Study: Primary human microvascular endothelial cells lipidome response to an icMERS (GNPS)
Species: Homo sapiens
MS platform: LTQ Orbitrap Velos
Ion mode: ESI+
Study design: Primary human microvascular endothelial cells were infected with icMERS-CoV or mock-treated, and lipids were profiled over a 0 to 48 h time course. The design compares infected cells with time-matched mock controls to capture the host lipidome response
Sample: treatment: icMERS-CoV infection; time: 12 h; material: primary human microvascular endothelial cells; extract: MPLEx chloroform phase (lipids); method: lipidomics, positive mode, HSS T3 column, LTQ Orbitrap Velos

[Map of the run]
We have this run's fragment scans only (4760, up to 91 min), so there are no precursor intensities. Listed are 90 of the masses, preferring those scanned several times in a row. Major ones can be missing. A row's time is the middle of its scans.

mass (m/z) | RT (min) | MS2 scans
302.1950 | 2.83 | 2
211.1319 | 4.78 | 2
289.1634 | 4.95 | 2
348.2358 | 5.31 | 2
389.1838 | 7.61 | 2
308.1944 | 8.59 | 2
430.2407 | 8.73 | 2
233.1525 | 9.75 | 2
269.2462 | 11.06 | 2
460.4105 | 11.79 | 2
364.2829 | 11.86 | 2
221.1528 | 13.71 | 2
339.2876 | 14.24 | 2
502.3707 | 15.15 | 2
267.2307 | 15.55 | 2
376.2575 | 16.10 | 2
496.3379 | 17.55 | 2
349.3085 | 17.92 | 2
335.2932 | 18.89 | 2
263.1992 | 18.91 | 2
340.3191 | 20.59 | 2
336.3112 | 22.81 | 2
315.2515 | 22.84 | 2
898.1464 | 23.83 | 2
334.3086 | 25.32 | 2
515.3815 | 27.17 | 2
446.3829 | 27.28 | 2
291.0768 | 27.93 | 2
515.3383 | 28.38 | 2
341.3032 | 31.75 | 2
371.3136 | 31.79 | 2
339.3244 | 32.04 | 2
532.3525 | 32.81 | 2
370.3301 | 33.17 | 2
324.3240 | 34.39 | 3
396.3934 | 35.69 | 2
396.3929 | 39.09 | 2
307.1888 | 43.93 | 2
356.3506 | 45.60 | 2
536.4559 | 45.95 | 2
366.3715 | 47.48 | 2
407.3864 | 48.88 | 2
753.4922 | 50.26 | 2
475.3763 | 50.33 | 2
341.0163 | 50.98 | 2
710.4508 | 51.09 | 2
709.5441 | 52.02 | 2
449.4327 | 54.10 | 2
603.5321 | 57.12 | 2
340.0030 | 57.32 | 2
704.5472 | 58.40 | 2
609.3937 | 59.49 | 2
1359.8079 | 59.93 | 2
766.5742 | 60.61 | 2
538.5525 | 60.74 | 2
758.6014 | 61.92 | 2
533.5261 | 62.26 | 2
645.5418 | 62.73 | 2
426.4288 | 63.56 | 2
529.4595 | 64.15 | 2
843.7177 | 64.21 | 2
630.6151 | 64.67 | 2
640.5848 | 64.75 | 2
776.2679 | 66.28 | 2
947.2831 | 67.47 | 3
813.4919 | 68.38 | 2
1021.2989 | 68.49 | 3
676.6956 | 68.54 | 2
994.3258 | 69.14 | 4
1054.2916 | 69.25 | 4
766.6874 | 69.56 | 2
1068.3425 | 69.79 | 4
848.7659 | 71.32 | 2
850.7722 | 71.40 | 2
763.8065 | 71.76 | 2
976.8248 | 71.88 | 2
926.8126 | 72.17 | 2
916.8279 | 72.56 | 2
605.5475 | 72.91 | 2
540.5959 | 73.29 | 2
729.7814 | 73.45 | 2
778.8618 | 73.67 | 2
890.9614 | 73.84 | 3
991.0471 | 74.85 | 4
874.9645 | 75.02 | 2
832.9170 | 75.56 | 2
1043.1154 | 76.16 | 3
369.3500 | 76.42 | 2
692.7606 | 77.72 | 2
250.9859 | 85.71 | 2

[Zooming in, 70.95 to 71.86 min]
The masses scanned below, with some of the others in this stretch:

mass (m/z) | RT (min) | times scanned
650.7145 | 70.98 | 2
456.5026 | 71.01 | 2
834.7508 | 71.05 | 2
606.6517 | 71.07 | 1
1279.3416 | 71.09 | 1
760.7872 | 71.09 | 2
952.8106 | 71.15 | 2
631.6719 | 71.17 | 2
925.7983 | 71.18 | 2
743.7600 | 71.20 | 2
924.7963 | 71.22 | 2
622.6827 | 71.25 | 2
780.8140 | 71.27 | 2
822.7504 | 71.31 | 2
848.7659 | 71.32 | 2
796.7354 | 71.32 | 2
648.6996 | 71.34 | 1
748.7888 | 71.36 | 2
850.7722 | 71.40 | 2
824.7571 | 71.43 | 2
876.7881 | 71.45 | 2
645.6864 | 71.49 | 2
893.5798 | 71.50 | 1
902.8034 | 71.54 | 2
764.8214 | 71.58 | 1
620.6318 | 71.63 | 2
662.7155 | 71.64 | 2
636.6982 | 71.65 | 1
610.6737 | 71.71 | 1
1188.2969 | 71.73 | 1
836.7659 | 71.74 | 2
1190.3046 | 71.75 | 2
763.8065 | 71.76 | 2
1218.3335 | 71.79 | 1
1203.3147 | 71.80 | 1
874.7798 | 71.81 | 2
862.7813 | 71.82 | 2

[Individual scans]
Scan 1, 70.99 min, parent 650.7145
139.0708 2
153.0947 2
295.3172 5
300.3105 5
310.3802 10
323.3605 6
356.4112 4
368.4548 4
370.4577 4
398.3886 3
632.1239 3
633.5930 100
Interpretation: Ion formula probably C44H92NO+. This scan alone may not settle the call.

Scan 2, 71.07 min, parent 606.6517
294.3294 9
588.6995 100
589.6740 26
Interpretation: Likely inorganic or metal-containing ion. This scan alone may not settle the call.

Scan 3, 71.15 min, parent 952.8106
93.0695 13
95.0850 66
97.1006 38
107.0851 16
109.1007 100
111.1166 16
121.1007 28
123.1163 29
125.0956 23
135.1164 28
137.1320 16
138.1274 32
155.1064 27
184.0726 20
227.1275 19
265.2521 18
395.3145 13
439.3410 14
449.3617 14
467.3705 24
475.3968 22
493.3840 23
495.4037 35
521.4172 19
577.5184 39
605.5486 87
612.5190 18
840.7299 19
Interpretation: By mass alone: 155.1064 C9H15O2+, 138.1274 C9H16N+, 137.1320 C10H17+, 135.1164 C10H15+, 123.1163 C9H15+, 121.1007 C9H13+, 111.1166 C8H15+, 109.1007 C8H13+, 107.0851 C8H11+, 97.1006 C7H13+, 95.0850 C7H11+, 93.0695 C7H9+. Formula: undetermined. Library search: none.

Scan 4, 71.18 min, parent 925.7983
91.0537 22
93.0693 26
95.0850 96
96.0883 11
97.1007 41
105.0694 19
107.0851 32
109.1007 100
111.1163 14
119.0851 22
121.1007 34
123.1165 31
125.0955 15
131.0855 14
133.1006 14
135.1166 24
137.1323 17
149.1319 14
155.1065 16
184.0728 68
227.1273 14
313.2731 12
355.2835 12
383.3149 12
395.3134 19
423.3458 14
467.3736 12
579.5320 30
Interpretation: By mass alone: 155.1065 C9H15O2+, 149.1319 C11H17+, 137.1323 C10H17+, 135.1166 C10H15+, 133.1006 C10H13+, 131.0855 C10H11+, 123.1165 C9H15+, 121.1007 C9H13+, 119.0851 C9H11+, 111.1163 C8H15+, 109.1007 C8H13+, 107.0851 C8H11+, 105.0694 C8H9+, 97.1007 C7H13+, 95.0850 C7H11+, 93.0693 C7H9+, 91.0537 C7H7+. Formula: undetermined. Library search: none.

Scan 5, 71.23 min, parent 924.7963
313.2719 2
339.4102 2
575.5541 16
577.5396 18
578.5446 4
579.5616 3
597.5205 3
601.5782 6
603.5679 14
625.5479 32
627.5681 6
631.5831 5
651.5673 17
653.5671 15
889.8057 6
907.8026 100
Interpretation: Ion formula probably C59H106NO6+. This scan alone may not settle the call.

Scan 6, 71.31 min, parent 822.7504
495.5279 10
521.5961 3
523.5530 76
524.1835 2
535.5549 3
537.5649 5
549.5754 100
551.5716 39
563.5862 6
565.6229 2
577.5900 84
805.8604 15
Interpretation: Composition C51H100NO6+; not identified further. This scan alone may not settle the call.

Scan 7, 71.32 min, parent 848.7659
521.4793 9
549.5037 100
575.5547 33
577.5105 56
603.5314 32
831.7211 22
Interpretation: Composition C53H102NO6+; not identified further.

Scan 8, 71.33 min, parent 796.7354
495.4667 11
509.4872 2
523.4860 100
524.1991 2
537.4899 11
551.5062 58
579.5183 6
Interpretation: Composition C49H98NO6+; not identified further. Much of the strong signal is not assigned to this ion.

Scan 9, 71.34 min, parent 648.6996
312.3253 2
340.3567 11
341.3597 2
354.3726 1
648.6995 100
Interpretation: [M+H]+ of C44H89NO; a weak lead is N-docosyldocosanamide, CCCCCCCCCCCCCCCCCCCCCCNC(=O)CCCCCCCCCCCCCCCCCCCCC or something close to it.
Assigned peaks:
  312.3253 C20H42NO+
  340.3567 C22H46NO+
  354.3726 C23H48NO+
  648.6995 precursor

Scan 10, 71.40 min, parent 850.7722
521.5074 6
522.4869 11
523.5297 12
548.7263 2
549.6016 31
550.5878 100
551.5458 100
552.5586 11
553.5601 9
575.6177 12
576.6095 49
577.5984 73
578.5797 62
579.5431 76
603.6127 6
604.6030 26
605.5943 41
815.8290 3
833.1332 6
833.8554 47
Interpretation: Ion formula probably C53H102NO6+. The selected precursor is its M+2 isotope peak.

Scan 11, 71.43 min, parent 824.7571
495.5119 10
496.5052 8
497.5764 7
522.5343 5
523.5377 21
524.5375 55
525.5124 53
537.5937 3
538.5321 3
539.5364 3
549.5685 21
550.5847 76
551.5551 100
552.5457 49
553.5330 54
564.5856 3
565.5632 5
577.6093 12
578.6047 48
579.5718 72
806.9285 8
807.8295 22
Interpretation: Ion formula probably C51H100NO6+. The selected precursor is its M+2 isotope peak.

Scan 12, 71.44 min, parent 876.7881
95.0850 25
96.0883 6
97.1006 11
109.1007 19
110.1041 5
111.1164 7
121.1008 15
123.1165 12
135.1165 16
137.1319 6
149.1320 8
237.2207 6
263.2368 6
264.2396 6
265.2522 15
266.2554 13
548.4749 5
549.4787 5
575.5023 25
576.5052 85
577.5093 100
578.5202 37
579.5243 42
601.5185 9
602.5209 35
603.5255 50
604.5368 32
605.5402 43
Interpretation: By mass alone: 149.1320 C11H17+, 137.1319 C10H17+, 135.1165 C10H15+, 123.1165 C9H15+, 121.1008 C9H13+, 111.1164 C8H15+, 109.1007 C8H13+, 97.1006 C7H13+, 95.0850 C7H11+. Formula: undetermined. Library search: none.

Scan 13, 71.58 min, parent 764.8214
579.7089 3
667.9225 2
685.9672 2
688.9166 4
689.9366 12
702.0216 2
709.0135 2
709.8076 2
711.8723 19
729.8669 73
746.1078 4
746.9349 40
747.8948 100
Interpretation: Ion formula probably C51H106NO2+. This scan alone may not settle the call. Much of the strong signal is not assigned to this ion.

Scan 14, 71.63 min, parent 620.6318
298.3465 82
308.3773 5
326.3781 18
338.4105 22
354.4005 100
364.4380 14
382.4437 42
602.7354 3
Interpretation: Ion formula probably C41H82NO2+.

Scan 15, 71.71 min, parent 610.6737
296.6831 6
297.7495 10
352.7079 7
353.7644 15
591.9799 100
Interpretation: Likely inorganic or metal-containing ion.

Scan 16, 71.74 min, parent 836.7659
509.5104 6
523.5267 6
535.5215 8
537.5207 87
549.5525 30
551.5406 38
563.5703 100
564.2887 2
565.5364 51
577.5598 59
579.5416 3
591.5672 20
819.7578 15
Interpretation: Composition C52H102NO6+; not identified further. This scan alone may not settle the call.

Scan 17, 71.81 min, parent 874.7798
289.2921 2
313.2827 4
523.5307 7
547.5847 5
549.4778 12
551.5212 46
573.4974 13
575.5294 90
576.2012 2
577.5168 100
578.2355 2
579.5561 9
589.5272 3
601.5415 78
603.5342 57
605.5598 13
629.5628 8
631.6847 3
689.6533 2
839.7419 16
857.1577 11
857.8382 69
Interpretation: Ion formula probably C55H104NO6+.
Assigned peaks:
  577.5168 C37H69O4+
  603.5342 C39H71O4+
  839.7419 C55H99O5+ loss of H2O + NH3

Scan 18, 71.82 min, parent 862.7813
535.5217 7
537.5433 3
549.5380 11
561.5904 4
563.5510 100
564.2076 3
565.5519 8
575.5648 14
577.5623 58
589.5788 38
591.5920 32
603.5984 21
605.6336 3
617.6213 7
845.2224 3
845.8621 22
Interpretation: Ion formula probably C54H104NO6+.

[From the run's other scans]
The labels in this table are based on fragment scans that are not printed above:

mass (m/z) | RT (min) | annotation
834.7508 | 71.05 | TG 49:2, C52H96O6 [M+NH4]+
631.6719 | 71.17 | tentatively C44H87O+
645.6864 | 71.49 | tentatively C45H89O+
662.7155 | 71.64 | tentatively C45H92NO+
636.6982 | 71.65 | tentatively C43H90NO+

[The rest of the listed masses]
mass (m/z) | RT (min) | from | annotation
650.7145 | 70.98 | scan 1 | tentatively C44H92NO+
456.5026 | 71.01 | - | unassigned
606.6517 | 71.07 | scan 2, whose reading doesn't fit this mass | unassigned
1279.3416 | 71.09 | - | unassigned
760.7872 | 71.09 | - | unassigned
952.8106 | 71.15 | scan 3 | unassigned
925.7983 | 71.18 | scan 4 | unassigned
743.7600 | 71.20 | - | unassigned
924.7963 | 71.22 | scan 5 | tentatively C59H106NO6+
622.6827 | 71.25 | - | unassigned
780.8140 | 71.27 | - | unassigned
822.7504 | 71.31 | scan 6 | probably C51H100NO6+
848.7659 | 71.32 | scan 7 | probably C53H102NO6+
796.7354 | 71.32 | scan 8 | probably C49H98NO6+ (the spectrum may be mixed)
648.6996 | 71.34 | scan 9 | tentatively N-docosyldocosanamide or an isomer, C44H89NO [M+H]+
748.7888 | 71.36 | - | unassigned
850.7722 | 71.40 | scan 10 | perhaps an isotope peak of C53H102NO6+
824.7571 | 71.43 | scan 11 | perhaps an isotope peak of C51H100NO6+
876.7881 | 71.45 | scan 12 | unassigned
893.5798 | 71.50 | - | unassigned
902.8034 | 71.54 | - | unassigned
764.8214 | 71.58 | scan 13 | tentatively C51H106NO2+ (the spectrum may be mixed)
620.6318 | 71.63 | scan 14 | tentatively C41H82NO2+
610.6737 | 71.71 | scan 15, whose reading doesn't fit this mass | unassigned
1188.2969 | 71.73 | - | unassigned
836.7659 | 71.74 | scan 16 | probably C52H102NO6+
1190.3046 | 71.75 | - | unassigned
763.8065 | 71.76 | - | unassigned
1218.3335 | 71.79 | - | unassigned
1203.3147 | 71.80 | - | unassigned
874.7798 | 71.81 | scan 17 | tentatively C55H104NO6+
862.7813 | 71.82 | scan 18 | tentatively C54H104NO6+